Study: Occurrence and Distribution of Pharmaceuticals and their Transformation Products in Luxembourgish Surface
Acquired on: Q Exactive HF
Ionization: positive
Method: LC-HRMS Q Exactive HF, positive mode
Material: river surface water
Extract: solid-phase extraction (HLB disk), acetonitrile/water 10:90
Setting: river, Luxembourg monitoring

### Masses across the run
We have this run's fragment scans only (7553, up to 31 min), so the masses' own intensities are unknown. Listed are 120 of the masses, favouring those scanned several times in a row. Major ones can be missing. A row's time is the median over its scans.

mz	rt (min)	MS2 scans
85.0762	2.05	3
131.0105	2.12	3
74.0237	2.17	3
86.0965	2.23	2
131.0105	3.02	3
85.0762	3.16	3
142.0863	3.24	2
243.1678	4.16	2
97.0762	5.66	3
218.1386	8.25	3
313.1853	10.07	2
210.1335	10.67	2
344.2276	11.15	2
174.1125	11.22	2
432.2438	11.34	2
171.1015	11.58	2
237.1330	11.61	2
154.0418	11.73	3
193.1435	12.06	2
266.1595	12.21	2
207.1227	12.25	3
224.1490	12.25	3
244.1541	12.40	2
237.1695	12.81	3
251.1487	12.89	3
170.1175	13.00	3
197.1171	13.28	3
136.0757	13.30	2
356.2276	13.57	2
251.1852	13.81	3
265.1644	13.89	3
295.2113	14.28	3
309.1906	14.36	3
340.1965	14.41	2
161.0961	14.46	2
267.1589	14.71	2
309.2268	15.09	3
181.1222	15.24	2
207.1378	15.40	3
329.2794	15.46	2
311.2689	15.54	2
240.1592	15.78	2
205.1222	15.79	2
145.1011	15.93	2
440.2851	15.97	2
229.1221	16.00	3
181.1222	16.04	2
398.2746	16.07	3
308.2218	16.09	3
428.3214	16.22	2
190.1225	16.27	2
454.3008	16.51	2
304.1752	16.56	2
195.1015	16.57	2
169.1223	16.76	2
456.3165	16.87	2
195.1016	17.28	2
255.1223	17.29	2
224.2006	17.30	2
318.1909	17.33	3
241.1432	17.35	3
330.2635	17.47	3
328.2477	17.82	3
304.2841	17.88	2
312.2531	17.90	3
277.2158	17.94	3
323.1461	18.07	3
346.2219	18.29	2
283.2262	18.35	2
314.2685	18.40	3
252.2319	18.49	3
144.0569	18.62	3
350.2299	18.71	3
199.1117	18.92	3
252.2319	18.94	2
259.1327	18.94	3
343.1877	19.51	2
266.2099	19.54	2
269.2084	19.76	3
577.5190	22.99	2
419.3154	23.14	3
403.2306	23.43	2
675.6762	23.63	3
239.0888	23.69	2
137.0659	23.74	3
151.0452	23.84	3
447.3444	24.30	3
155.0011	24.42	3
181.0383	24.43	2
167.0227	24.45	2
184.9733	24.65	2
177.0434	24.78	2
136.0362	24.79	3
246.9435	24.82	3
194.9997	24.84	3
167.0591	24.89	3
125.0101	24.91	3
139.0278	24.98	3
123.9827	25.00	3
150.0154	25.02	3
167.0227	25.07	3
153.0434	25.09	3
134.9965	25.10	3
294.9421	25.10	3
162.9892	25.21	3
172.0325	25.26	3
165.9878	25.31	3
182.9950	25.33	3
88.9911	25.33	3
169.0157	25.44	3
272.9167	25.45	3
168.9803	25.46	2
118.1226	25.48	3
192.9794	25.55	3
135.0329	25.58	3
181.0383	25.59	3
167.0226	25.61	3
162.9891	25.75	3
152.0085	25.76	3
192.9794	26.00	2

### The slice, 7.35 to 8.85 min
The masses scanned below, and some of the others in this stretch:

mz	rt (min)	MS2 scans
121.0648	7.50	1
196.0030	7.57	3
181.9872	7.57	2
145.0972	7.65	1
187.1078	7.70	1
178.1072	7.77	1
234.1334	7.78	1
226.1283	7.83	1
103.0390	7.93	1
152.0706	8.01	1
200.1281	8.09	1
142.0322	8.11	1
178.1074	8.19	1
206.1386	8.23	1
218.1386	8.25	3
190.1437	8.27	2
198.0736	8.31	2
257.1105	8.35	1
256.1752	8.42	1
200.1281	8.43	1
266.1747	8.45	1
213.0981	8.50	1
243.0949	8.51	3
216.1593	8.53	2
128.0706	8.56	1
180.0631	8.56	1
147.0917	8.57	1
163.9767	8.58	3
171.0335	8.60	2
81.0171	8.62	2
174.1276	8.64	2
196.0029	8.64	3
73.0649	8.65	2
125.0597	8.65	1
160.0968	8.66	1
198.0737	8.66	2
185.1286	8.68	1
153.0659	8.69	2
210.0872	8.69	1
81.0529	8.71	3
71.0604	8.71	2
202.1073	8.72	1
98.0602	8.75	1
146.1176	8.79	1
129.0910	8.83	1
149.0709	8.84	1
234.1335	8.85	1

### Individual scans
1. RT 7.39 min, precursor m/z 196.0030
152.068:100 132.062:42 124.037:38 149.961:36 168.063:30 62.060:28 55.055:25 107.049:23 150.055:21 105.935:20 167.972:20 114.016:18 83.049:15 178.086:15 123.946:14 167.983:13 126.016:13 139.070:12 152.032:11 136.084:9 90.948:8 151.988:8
Probably not a sample metabolite as such: iron adduct ion, FeC4H12O5+. A better scan would help confirm this. Estimated probability 0.95.

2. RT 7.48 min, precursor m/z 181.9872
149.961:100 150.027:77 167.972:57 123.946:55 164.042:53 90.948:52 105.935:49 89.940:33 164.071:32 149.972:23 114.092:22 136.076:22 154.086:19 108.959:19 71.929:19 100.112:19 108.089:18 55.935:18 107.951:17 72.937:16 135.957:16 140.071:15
Reads as inorganic or metal-containing ion. Estimated probability 0.80.

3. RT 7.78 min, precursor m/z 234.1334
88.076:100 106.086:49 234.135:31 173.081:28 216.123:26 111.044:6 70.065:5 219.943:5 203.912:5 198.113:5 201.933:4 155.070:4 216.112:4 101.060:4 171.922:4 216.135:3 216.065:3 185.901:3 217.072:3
Likely formula C10H19NO5 ([M+H]+, ion C10H20NO5+). Estimated probability 0.97.
Ranked candidates for C10H19NO5 [M+H]+: O=C(O)CCCCC(=O)OCCNCCO (in silico): 8% | 6-[bis(2-hydroxyethyl)amino]-6-oxohexanoic acid, O=C(O)CCCCC(=O)N(CCO)CCO (in silico): 4% | not listed: 88%
Peak formulas, by exact mass: 234.135 C10H20NO5+ precursor | 216.123 C10H18NO4+ (loss of H2O) | 198.113 C10H16NO3+ (loss of 2 H2O) | 173.081 C8H13O4+ (loss of C2H7NO) | 155.070 C8H11O3+ | 111.044 C6H7O2+ | 106.086 C4H12NO2+ | 88.076 C4H10NO+ | 70.065 C4H8N+

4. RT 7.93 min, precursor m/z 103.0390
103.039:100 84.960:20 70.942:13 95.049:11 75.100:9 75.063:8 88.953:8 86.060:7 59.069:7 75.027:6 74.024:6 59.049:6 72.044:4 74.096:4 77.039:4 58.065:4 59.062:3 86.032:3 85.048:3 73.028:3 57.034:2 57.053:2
Likely formula C4H6O3 ([M+H]+, ion C4H7O3+).

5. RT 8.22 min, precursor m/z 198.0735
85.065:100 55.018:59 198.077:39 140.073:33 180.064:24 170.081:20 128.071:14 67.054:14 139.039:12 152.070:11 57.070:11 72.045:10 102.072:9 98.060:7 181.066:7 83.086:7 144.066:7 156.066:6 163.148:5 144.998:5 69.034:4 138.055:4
Ion formula C7H13NNaO4+; adduct and structure open. This ion alone may not settle the call. Estimated probability 0.90.
Peak formulas, by exact mass: 180.064 C7H11NNaO3+ (loss of H2O) | 156.066 C7H10NO3+ | 144.066 C6H10NO3+ (loss of CH3NaO) | 139.039 C7H7O3+ | 138.055 C7H8NO2+ | 128.071 C6H10NO2+ (loss of CH3NaO2) | 98.060 C5H8NO+ | 85.065 C5H9O+ | 83.086 C6H11+ | 72.045 C3H6NO+ | 69.034 C4H5O+ | 67.054 C5H7+ | 57.070 C4H9+ | 55.018 C3H3O+

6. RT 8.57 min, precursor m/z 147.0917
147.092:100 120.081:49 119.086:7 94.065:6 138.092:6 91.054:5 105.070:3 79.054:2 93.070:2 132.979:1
Ion formula C9H11N2+; adduct and structure open. Estimated probability 1.00.
Ranked candidates for C9H12N2O [M+H-H2O]+: NC(=O)C(N)Cc1ccccc1: 10% | not listed: 90%
Peak formulas, by exact mass: 147.092 C9H11N2+ precursor | 120.081 C8H10N+ (loss of HCN) | 105.070 C8H9+ (loss of CH2N2) | 94.065 C6H8N+ (loss of C3H3N) | 91.054 C7H7+ (loss of C2H4N2)

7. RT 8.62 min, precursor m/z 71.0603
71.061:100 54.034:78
[M+H]+ of C3H6N2; a weak lead is Aminopropionitrile, N#CCCN or something close to it. Estimated probability 0.51.
Ranked candidates for C3H6N2 [M+H]+: Aminopropionitrile, N#CCCN: 48% | not listed: 52%
Peak formulas, by exact mass: 71.061 C3H7N2+ precursor | 54.034 C3H4N+ (loss of NH3)

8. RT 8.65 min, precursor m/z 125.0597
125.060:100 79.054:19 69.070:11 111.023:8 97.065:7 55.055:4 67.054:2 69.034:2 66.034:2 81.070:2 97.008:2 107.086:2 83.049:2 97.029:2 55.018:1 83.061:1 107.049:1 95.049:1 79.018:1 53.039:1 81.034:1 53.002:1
Ion formula C7H9O2+; adduct and structure open. Estimated probability 1.00.
Peak formulas, by exact mass: 125.060 C7H9O2+ precursor | 107.049 C7H7O+ (loss of H2O) | 97.065 C6H9O+ (loss of CO) | 97.029 C5H5O2+ (loss of C2H4) | 95.049 C6H7O+ (loss of CH2O) | 83.049 C5H7O+ (loss of C2H2O) | 81.070 C6H9+ (loss of CO2) | 79.054 C6H7+ (loss of CH2O2) | 79.018 C5H3O+ (loss of C2H6O) | 69.070 C5H9+ (loss of C2O2) | 69.034 C4H5O+ (loss of C3H4O) | 67.054 C5H7+ (loss of C2H2O2) | 55.055 C4H7+ (loss of C3H2O2) | 55.018 C3H3O+ (loss of C4H6O) | 53.039 C4H5+ (loss of C3H4O2)

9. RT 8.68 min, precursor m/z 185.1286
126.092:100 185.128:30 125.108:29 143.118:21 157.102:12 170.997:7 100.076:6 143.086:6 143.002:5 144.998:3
Likely N-[3-(2-oxopyrrolidin-1-yl)propyl]acetamide, CC(=O)NCCCN1CCCC1=O (C9H16N2O2, [M+H]+). Estimated probability 0.71.
Ranked candidates for C9H16N2O2 [M+H]+: N-[3-(2-oxopyrrolidin-1-yl)propyl]acetamide, CC(=O)NCCCN1CCCC1=O: 71% | not listed: 29%
Peak formulas, by exact mass: 185.128 C9H17N2O2+ precursor | 143.118 C7H15N2O+ (loss of C2H2O) | 126.092 C7H12NO+ (loss of C2H5NO) | 125.108 C7H13N2+ (loss of C2H4O2) | 100.076 C5H10NO+ (loss of C4H7NO)

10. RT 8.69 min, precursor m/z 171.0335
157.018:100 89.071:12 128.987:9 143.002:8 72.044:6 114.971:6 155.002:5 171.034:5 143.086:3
Probably not a sample metabolite as such: calcium adduct ion, CaC7H10NNa+. Estimated probability 0.72.

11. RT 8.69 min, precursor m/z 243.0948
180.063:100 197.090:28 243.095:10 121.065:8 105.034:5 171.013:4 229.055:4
Tentatively N(6)-trifluoroacetyl-lysine, NC(CCCCNC(=O)C(F)(F)F)C(=O)O (C8H13F3N2O3, [M+H]+). Estimated probability 0.63.
Ranked candidates for C8H13F3N2O3 [M+H]+: N(6)-trifluoroacetyl-lysine, NC(CCCCNC(=O)C(F)(F)F)C(=O)O: 63% | not listed: 37%
Peak formulas, by exact mass: 243.095 C8H14F3N2O3+ precursor | 197.090 C7H12F3N2O+ (loss of CH2O2) | 180.063 C7H9F3NO+ (loss of CH5NO2) | 121.065 C8H9O+ | 105.034 C7H5O+

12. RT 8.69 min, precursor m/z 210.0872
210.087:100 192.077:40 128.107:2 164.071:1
Likely formula C9H11N3O3 ([M+H]+, ion C9H12N3O3+). Estimated probability 0.79.
Peak formulas, by exact mass: 210.087 C9H12N3O3+ precursor | 192.077 C9H10N3O2+ (loss of H2O)

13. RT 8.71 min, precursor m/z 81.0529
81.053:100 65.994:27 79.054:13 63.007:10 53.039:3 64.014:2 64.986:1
Best ion formula, uncertain: C5H6N+. What was isolated is the M+1 isotope of that ion.

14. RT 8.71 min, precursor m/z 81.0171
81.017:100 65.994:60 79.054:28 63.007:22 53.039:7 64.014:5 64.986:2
Mass differences fit H2O to 63.007. No formula scored well. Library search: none.

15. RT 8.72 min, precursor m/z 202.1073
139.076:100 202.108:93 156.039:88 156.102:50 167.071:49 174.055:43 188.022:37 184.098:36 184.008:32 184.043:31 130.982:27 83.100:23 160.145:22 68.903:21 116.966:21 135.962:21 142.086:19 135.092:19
Ion formula C9H16NO4+; adduct and structure open.

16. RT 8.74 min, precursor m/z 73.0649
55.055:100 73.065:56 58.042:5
Likely formula C4H8O ([M+H]+, ion C4H9O+). Estimated probability 0.95.
Ranked candidates for C4H8O [M+H]+: Butanone, CCC(C)=O: 47% | 2-methylpropanal, CC(C)C=O: 11% | not listed: 42%
Peak formulas, by exact mass: 73.065 C4H9O+ precursor | 55.055 C4H7+ (loss of H2O)

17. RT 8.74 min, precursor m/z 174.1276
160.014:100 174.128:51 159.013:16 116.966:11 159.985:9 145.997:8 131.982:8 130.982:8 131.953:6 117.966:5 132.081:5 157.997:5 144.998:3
Best ion formula, uncertain: C12H16N+. This ion alone may not settle the call. Some main peaks are unassigned, so the spectrum may be mixed.

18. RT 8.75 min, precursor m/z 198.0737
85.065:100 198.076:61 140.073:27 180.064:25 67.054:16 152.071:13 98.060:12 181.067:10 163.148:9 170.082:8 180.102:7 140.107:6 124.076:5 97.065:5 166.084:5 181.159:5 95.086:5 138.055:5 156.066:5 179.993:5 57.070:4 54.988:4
Likely formula C9H11NO4 ([M+H]+, ion C9H12NO4+). Estimated probability 0.71.
Peak formulas, by exact mass: 198.076 C9H12NO4+ precursor | 170.082 C8H12NO3+ (loss of CO) | 156.066 C7H10NO3+ (loss of C2H2O) | 152.071 C8H10NO2+ (loss of CH2O2) | 138.055 C7H8NO2+ (loss of C2H4O2) | 124.076 C7H10NO+ (loss of C2H2O3) | 98.060 C5H8NO+ | 97.065 C6H9O+ | 95.086 C7H11+ | 85.065 C5H9O+ | 67.054 C5H7+ | 57.070 C4H9+

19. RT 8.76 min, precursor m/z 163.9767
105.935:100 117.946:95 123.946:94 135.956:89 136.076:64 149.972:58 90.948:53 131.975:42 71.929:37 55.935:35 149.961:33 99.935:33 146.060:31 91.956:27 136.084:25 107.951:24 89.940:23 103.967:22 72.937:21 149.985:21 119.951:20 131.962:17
Reads as inorganic or metal-containing ion. Estimated probability 0.80.

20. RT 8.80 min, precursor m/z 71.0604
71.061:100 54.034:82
[M+H]+ of C3H6N2; a weak lead is Aminopropionitrile, N#CCCN or something close to it. Estimated probability 0.51.
Ranked candidates for C3H6N2 [M+H]+: Aminopropionitrile, N#CCCN: 48% | not listed: 52%
Peak formulas, by exact mass: 71.061 C3H7N2+ precursor | 54.034 C3H4N+ (loss of NH3)

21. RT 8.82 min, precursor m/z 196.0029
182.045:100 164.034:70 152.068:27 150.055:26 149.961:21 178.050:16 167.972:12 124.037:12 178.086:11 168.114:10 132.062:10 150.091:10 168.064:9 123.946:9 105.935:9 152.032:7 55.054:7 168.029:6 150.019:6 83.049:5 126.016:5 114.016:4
Probably not a sample metabolite as such: iron adduct ion, FeC4H12O5+. A better scan would help confirm this. Estimated probability 0.95.

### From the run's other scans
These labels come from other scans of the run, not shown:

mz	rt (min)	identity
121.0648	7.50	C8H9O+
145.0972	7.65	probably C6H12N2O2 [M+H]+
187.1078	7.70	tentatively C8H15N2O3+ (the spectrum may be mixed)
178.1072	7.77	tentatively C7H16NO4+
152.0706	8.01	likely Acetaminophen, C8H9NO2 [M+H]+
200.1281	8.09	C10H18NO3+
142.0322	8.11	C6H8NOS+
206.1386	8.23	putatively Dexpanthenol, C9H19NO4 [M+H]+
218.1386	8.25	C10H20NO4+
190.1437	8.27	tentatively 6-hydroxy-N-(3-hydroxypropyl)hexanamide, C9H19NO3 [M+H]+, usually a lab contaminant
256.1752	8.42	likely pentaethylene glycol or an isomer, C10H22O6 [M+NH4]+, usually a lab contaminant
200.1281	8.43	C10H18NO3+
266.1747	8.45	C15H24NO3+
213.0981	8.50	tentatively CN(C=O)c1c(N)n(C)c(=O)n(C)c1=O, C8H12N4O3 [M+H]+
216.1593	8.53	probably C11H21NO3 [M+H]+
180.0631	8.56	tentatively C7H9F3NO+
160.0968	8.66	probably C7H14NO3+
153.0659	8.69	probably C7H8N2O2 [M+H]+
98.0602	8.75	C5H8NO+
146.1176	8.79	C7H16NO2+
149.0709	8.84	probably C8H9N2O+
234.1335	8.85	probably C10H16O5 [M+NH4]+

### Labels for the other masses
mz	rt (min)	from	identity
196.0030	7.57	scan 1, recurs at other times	probably an iron adduct ion (perhaps background, or a peak's tail)
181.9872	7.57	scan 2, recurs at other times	probably an inorganic or metal-containing ion (perhaps background, or a peak's tail)
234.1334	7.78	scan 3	probably C10H19NO5 [M+H]+
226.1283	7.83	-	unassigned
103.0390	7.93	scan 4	probably C4H6O3 [M+H]+
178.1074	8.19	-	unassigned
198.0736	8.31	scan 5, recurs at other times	probably C7H13NNaO4+ (perhaps background, or a peak's tail)
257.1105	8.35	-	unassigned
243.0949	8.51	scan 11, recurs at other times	tentatively N(6)-trifluoroacetyl-lysine, C8H13F3N2O3 [M+H]+ (perhaps background, or a peak's tail)
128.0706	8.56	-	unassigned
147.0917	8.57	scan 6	C9H11N2+
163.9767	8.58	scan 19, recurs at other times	probably an inorganic or metal-containing ion (perhaps background, or a peak's tail)
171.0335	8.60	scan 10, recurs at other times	probably a calcium adduct ion (perhaps background, or a peak's tail)
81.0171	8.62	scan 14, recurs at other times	unassigned (perhaps background, or a peak's tail)
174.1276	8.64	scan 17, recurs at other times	tentatively C12H16N+ (the spectrum may be mixed) (perhaps background, or a peak's tail)
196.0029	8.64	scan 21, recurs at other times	probably an iron adduct ion (perhaps background, or a peak's tail)
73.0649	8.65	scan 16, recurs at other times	probably C4H8O [M+H]+ (perhaps background, or a peak's tail)
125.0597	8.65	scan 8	C7H9O2+
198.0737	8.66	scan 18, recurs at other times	probably C9H11NO4 [M+H]+ (perhaps background, or a peak's tail)
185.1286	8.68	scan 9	likely N-[3-(2-oxopyrrolidin-1-yl)propyl]acetamide, C9H16N2O2 [M+H]+
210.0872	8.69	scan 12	probably C9H11N3O3 [M+H]+
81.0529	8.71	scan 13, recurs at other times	perhaps an isotope peak of C5H6N+ (perhaps background, or a peak's tail)
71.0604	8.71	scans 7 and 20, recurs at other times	tentatively Aminopropionitrile or an isomer, C3H6N2 [M+H]+ (perhaps background, or a peak's tail)
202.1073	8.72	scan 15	probably C9H16NO4+
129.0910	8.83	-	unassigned